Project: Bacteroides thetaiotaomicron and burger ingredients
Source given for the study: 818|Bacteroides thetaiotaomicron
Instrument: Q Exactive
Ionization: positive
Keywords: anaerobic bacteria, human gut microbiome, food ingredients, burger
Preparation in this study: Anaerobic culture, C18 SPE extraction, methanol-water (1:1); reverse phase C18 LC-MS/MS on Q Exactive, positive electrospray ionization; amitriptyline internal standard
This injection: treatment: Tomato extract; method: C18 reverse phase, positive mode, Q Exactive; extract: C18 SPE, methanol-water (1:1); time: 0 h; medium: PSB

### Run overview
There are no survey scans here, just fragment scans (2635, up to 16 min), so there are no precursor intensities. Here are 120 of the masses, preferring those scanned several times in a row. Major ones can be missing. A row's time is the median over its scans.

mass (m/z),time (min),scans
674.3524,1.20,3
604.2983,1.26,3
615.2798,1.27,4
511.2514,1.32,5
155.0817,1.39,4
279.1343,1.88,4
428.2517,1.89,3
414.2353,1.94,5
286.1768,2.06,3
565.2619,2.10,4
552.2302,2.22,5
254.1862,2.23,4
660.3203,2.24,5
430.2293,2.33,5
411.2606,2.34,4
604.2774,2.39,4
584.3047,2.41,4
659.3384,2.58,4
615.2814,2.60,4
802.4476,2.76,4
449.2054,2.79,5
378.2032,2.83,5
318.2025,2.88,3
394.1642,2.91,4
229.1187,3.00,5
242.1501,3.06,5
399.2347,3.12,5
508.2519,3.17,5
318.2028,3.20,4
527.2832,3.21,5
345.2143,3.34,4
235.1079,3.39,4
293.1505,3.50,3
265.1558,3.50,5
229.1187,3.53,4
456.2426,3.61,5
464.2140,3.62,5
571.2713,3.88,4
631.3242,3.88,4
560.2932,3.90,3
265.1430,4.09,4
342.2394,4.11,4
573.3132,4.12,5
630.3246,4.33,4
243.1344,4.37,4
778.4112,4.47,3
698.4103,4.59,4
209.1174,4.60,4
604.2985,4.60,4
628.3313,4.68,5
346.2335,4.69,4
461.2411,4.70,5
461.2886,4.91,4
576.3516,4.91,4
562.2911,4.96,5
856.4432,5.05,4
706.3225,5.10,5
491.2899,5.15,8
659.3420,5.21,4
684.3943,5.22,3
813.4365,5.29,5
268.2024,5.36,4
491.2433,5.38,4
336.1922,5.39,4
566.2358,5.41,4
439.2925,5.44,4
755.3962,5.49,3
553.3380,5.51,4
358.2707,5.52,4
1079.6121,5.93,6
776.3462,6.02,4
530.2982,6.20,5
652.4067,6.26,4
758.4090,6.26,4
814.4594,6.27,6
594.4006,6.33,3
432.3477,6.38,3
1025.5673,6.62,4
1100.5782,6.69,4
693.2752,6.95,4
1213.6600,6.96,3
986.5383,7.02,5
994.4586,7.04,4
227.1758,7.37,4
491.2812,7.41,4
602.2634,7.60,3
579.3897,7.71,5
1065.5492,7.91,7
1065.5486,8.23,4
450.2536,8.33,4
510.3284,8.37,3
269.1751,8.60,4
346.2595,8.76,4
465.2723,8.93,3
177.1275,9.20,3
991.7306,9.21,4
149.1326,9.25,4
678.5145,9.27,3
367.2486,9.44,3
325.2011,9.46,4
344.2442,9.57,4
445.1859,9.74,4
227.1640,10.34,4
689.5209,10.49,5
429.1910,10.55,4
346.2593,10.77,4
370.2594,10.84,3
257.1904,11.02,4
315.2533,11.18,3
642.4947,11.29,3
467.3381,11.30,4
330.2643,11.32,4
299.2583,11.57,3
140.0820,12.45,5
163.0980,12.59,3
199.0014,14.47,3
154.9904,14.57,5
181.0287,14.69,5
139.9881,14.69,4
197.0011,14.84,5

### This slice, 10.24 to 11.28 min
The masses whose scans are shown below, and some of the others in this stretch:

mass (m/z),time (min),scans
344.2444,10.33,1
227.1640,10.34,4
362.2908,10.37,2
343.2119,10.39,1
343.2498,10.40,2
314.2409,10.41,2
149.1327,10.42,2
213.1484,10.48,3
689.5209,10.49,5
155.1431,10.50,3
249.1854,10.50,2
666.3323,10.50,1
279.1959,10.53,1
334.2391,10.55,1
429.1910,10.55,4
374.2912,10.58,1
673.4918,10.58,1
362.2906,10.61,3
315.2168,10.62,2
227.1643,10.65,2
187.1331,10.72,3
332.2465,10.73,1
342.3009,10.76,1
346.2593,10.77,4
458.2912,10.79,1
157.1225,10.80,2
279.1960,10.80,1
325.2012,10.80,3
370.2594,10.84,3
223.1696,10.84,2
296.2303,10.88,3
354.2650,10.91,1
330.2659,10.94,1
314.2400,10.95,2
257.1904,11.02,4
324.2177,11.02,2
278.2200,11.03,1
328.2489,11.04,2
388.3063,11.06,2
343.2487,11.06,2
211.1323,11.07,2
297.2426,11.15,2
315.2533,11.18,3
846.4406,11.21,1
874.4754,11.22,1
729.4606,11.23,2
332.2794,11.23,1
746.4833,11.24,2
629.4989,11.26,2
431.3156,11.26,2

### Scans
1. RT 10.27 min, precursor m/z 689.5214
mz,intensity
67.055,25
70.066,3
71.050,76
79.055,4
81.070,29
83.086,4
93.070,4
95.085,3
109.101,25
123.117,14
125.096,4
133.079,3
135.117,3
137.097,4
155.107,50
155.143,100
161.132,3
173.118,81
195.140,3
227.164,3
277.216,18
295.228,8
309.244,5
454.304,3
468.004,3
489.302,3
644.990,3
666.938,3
Assigned product ions: 173.118 C9H17O3+, 155.143 C10H19O+. Tentative composition C38H73O10+. Confidence 0.75.

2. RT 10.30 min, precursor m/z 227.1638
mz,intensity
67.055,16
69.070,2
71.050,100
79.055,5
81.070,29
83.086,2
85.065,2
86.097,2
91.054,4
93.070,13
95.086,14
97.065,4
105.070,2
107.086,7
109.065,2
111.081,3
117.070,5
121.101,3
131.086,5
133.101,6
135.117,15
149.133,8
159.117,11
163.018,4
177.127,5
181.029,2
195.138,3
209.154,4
Tentatively the lipid FA 12:2;O methyl ester (C13H22O3, [M+H]+). Confidence 0.59.

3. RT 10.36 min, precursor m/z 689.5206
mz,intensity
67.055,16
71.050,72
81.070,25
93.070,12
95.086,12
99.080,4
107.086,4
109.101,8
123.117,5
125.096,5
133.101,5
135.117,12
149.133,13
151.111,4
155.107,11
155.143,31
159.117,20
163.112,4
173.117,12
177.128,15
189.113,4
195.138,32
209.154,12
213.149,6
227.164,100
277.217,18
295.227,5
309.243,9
Assigned product ions: 227.164 C13H23O3+, 195.138 C12H19O2+, 155.143 C10H19O+, 71.050 C4H7O+. Tentative composition C38H73O10+. Confidence 0.75.

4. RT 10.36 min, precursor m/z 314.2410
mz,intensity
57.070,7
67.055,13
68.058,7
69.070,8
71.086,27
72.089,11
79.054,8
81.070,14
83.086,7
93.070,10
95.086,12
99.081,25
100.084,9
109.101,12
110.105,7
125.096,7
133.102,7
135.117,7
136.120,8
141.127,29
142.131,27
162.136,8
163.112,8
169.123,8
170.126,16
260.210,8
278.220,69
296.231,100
The ion is C18H33O4+. What was isolated is the M+1 isotope of that ion.

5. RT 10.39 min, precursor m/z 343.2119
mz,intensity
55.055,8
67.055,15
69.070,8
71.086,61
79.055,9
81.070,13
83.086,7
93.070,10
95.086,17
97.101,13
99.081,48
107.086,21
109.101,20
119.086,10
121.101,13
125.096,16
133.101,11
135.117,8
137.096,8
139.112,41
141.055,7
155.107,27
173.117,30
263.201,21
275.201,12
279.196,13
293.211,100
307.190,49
The ion is C18H31O6+. Confidence 0.96.

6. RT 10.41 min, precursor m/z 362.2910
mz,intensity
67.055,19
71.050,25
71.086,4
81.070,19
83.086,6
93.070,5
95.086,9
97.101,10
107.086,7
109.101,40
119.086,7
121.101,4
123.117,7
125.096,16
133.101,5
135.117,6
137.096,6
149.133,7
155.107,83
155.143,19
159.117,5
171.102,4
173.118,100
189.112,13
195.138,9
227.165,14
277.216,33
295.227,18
Assigned ions: 173.118 C9H17O3+, 155.107 C9H15O2+. C19H40NO5+; most likely C19H36O5 as [M+NH4]+. No structure assigned. Confidence 0.94.

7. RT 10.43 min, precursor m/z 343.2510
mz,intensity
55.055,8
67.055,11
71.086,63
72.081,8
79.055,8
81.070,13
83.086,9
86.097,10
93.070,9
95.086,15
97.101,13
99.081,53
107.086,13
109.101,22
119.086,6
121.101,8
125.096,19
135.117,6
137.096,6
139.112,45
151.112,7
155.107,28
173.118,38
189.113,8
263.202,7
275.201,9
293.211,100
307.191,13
Small ions: 139.112 C9H15O+, 125.096 C8H13O+, 109.101 C8H13+, 99.081 C6H11O+, 71.086 C5H11+.

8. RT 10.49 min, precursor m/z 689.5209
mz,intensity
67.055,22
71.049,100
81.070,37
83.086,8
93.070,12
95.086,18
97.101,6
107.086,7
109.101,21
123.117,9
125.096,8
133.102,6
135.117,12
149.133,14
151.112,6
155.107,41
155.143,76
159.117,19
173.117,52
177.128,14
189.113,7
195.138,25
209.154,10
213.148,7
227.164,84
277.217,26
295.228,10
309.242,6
Tentative composition C38H73O10+. Confidence 0.75.

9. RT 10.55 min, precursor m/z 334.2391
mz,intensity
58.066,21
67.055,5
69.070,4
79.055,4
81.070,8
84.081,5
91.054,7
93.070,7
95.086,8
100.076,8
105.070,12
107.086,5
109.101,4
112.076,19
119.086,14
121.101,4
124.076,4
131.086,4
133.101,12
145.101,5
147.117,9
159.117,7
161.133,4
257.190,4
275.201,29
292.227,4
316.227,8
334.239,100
Peaks explained: 275.201 C18H27O2+, 112.076 C6H10NO+, 58.066 C3H8N+. Tentative composition C20H32NO3+. Confidence 0.80.

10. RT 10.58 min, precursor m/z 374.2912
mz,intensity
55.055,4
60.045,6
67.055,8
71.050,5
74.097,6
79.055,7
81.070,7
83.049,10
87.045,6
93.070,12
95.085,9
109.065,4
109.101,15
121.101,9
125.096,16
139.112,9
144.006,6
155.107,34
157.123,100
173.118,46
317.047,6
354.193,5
Assigned ions: 173.118 C9H17O3+, 157.123 C9H17O2+, 155.107 C9H15O2+, 125.096 C8H13O+, 109.101 C8H13+, 93.070 C7H9+. Tentative composition C20H40NO5+. Confidence 0.69.

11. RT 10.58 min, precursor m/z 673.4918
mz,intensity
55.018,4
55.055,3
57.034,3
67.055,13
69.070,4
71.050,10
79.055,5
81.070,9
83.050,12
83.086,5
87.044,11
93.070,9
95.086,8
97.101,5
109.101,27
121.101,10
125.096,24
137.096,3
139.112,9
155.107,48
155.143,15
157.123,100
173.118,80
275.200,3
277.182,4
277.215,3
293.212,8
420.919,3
Formula candidates: C36H70N2O7P+ 0.23. Small ions: 173.118 C9H17O3+, 157.123 C9H17O2+, 155.107 C9H15O2+, 125.096 C8H13O+, 109.101 C8H13+.

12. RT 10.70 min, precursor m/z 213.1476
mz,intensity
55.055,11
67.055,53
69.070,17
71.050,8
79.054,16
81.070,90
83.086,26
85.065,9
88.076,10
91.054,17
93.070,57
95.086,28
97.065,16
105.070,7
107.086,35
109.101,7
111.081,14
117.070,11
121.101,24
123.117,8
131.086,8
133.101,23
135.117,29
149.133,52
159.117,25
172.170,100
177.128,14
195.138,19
The ion is C12H21O3+. Confidence 1.00.
Possible structures for C12H22O4 [M+H-H2O]+ (probability): Dodecanedioic acid, O=C(O)CCCCCCCCCCC(=O)O (0.13) | something else (0.87)

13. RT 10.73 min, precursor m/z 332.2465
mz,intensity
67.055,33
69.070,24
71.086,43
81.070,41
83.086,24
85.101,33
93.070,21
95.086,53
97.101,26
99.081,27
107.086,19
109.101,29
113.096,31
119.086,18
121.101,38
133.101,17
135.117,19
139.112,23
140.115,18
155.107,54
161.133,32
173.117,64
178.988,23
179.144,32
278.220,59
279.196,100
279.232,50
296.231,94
Small ions: 121.101 C9H13+, 95.086 C7H11+, 81.070 C6H9+, 71.086 C5H11+, 67.055 C5H7+.

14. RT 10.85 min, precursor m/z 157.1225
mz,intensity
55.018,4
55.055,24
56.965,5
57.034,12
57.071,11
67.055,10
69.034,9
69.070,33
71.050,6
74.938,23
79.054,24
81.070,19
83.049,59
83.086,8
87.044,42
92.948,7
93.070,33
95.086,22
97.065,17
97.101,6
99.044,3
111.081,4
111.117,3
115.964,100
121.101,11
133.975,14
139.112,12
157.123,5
Assigned product ions: 87.044 C4H7O2+, 83.049 C5H7O+, 69.070 C5H9+. C9H17O2+; most likely C9H16O2 as [M+H]+. No structure assigned. Confidence 0.93.
Possible structures for C9H16O2 [M+H]+ (probability): 4-Hydroxynonenal, CCCCCC(O)C=CC=O (0.26) | Chalcogran, CCC1CCC2(CCCO2)O1 (0.03) | something else (0.71)

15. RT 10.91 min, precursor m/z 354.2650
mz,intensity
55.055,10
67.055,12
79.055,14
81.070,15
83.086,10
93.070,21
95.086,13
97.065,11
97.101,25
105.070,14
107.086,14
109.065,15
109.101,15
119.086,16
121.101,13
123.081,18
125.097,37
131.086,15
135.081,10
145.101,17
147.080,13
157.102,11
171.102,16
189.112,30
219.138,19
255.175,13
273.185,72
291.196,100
C20H36NO4+; most likely C20H32O4 as [M+NH4]+. No structure assigned. Confidence 0.76.

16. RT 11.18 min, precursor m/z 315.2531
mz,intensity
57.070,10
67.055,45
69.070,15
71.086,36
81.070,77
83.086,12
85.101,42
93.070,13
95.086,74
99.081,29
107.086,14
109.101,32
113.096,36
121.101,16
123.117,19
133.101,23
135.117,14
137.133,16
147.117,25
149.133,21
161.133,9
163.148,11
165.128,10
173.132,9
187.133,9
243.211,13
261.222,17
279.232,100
Assigned product ions: 279.232 C18H31O2+, 81.070 C6H9+. C18H35O4+; most likely C18H34O4 as [M+H]+. No structure assigned. Confidence 0.93. Class: Fatty Acyls.

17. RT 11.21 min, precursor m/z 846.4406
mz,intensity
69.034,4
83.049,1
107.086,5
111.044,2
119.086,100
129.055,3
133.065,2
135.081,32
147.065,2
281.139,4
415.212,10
Small ions: 135.081 C9H11O+, 119.086 C9H11+.

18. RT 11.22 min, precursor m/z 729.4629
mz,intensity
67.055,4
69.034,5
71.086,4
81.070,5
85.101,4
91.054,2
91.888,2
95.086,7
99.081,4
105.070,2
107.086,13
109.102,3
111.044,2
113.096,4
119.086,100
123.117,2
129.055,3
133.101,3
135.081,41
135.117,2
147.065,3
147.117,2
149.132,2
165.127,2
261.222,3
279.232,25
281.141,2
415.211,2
Formula candidates: C35H69O15+ 0.41. Small ions: 135.081 C9H11O+, 119.086 C9H11+, 107.086 C8H11+, 95.086 C7H11+.

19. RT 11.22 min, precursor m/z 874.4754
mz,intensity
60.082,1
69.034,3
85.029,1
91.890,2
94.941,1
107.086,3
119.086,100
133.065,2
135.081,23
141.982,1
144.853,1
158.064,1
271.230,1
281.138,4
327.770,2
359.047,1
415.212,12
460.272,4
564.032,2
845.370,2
Small ions: 135.081 C9H11O+, 119.086 C9H11+.

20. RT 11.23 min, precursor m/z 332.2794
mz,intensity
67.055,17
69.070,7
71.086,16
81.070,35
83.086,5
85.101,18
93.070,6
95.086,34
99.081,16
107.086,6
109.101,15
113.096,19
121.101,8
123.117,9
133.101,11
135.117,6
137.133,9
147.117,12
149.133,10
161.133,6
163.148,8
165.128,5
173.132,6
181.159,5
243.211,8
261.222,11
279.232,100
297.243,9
Comes out with scan 16, and the two masses fit one molecule, C18H34O4, as [M+H]+ there and [M+NH4]+ here. So this ion is probably C18H38NO4+.

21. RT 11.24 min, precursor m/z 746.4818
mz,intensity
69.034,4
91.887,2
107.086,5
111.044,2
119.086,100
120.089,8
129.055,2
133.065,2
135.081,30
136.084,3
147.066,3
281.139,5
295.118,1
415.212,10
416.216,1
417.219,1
Small ions: 135.081 C9H11O+, 119.086 C9H11+, 107.086 C8H11+.

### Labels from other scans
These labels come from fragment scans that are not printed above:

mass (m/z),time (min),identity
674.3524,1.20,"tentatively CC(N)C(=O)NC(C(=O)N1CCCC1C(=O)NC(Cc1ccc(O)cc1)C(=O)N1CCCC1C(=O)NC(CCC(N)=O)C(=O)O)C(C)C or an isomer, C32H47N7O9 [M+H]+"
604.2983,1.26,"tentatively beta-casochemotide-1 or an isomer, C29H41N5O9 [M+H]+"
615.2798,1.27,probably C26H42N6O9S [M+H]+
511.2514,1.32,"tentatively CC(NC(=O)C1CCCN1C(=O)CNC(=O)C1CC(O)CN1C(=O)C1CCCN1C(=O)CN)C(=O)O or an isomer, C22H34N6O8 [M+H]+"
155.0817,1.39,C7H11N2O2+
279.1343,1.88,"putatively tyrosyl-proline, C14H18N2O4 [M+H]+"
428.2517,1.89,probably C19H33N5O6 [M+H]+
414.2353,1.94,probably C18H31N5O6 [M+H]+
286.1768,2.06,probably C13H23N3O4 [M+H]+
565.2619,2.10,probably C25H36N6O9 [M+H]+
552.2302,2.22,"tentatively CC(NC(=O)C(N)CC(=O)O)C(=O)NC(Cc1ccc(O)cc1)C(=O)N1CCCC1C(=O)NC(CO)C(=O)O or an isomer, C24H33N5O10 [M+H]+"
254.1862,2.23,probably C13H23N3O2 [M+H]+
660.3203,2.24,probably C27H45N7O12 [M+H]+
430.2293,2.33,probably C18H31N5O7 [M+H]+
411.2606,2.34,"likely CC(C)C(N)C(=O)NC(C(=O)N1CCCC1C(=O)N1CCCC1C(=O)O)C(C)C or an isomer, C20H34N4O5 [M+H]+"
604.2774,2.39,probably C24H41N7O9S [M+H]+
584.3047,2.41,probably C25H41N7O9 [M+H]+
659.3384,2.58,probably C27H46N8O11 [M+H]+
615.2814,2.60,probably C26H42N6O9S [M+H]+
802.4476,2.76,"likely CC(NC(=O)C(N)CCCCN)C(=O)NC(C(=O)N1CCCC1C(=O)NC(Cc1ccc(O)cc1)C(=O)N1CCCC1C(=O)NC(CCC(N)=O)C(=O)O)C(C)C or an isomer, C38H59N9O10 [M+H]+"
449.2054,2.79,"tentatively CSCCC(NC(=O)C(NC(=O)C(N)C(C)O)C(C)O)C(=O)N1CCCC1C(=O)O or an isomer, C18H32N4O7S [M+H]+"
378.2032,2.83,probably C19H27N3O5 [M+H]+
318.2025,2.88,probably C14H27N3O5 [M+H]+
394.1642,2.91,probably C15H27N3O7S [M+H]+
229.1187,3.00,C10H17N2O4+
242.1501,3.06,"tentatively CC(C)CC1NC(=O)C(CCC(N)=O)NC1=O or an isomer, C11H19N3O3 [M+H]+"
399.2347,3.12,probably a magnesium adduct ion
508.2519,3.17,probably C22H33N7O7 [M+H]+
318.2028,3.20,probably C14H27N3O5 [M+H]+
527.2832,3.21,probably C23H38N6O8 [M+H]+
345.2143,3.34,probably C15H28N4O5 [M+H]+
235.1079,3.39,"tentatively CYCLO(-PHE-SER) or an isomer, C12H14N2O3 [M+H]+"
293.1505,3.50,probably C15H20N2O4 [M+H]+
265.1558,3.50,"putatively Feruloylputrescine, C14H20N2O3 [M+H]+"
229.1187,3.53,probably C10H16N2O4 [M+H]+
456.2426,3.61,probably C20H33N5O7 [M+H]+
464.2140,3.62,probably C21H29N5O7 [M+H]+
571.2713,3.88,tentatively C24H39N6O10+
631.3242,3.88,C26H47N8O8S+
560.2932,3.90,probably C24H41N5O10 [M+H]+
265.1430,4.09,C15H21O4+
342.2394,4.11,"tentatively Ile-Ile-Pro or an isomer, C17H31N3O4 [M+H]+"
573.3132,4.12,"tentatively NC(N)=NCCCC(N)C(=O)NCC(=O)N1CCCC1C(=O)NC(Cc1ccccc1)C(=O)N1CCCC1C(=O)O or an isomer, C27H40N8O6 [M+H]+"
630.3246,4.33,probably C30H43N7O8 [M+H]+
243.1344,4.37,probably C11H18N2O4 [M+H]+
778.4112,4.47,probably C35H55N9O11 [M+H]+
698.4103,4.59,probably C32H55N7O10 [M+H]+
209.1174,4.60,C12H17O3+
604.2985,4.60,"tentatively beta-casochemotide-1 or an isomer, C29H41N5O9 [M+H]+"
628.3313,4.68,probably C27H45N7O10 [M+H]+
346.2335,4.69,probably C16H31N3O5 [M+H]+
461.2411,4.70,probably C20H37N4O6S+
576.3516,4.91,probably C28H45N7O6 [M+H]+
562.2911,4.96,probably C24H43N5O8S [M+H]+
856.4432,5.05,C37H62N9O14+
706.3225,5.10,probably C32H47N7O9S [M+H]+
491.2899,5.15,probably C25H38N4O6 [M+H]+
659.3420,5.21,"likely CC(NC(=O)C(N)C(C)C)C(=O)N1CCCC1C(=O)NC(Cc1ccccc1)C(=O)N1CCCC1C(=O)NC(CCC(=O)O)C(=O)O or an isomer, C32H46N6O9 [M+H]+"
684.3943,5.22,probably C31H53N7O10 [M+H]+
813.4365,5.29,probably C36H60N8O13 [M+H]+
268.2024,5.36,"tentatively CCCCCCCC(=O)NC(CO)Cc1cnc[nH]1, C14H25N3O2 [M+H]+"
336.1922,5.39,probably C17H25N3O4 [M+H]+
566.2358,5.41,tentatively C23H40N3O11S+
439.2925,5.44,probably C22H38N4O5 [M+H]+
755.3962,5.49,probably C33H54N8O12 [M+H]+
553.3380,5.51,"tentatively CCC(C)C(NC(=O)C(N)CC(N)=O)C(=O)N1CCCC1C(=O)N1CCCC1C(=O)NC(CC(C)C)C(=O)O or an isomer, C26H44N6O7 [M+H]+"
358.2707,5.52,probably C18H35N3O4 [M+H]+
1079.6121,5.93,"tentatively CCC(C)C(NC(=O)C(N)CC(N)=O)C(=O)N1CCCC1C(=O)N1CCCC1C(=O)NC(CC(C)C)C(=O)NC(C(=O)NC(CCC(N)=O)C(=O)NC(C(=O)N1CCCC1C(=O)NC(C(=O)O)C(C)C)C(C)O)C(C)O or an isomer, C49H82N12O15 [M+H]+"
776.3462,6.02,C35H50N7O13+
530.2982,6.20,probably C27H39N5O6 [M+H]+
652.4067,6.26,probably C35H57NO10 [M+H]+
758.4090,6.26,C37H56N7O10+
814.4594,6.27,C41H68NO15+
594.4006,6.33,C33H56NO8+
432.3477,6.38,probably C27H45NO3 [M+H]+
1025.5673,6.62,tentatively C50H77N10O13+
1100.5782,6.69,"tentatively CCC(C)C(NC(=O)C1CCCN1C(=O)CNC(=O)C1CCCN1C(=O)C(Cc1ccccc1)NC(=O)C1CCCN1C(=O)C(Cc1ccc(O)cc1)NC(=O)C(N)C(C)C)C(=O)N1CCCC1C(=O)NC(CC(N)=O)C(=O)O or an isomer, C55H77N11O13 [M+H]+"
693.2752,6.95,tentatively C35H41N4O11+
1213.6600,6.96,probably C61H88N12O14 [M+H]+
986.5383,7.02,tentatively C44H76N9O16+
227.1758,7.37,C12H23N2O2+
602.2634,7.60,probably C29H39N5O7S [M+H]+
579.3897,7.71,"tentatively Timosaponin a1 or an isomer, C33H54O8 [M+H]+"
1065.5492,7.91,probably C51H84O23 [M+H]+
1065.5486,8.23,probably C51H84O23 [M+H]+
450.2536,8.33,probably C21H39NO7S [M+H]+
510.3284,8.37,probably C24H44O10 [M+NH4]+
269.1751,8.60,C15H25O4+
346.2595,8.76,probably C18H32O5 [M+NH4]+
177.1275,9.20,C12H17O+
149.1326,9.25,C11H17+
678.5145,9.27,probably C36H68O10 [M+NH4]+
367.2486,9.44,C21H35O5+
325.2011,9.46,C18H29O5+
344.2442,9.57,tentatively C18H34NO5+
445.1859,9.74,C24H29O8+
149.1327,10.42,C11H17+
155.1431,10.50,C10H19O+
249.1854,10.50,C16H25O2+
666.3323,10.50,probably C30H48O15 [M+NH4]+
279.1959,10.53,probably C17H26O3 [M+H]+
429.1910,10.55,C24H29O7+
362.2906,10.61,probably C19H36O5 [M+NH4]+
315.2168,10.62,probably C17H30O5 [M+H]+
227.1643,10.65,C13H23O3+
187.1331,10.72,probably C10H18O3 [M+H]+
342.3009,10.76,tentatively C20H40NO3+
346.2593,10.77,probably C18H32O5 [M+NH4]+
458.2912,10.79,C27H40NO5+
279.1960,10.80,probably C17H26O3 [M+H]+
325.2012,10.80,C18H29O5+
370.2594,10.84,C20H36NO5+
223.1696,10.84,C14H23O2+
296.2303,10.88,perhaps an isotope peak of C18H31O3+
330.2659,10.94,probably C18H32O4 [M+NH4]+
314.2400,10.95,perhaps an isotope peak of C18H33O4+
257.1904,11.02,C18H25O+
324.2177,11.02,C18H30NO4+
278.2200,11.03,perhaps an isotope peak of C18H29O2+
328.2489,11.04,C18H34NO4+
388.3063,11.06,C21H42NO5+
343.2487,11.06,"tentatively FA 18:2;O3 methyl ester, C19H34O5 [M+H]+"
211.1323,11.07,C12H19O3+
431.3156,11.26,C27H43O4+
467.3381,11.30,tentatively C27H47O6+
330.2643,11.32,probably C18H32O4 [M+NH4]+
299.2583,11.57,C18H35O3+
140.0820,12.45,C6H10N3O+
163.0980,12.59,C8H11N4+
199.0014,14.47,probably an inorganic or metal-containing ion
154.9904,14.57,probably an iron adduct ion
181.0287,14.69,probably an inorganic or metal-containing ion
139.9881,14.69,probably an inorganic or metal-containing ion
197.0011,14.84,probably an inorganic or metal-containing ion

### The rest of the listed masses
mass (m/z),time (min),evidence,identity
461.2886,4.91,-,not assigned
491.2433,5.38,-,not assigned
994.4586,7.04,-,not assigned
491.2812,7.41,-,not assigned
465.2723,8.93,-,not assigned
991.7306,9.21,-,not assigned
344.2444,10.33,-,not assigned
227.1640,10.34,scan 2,"tentatively FA 12:2;O methyl ester, C13H22O3 [M+H]+"
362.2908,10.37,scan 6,probably C19H36O5 [M+NH4]+
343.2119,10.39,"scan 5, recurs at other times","C18H31O6+ (perhaps background, or a peak's tail)"
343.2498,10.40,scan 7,not assigned
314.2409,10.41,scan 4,perhaps an isotope peak of C18H33O4+
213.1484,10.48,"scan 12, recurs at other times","C12H21O3+ (perhaps background, or a peak's tail)"
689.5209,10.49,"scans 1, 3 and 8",tentatively C38H73O10+
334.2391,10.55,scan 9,tentatively C20H32NO3+
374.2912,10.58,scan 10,tentatively C20H40NO5+
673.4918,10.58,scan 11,not assigned
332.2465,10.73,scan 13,not assigned
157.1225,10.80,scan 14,probably C9H16O2 [M+H]+
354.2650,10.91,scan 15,probably C20H32O4 [M+NH4]+
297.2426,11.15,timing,probably [M+H-H2O]+ of the molecule that gives 315.2533 (C18H34O4)
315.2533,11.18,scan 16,probably C18H34O4 [M+H]+
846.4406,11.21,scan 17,not assigned
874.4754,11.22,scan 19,not assigned
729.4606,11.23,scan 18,not assigned
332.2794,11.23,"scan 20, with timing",probably [M+NH4]+ of the molecule that gives 315.2533 (C18H34O4)
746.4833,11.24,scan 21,not assigned
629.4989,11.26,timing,probably [2M+H]+ of the molecule that gives 315.2533 (C18H34O4)
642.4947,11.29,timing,probably [2M+NH4]+ of the molecule that gives 330.2643 (C18H32O4)

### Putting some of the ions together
- At 11.18 min, 4 masses probably come from one molecule, C18H34O4: 315.2533 [M+H]+, 332.2794 [M+NH4]+, 297.2426 [M+H-H2O]+ and 629.4989 [2M+H]+.
- At 11.32 min, 2 masses probably come from one molecule, C18H32O4: 330.2643 [M+NH4]+ and 642.4947 [2M+NH4]+.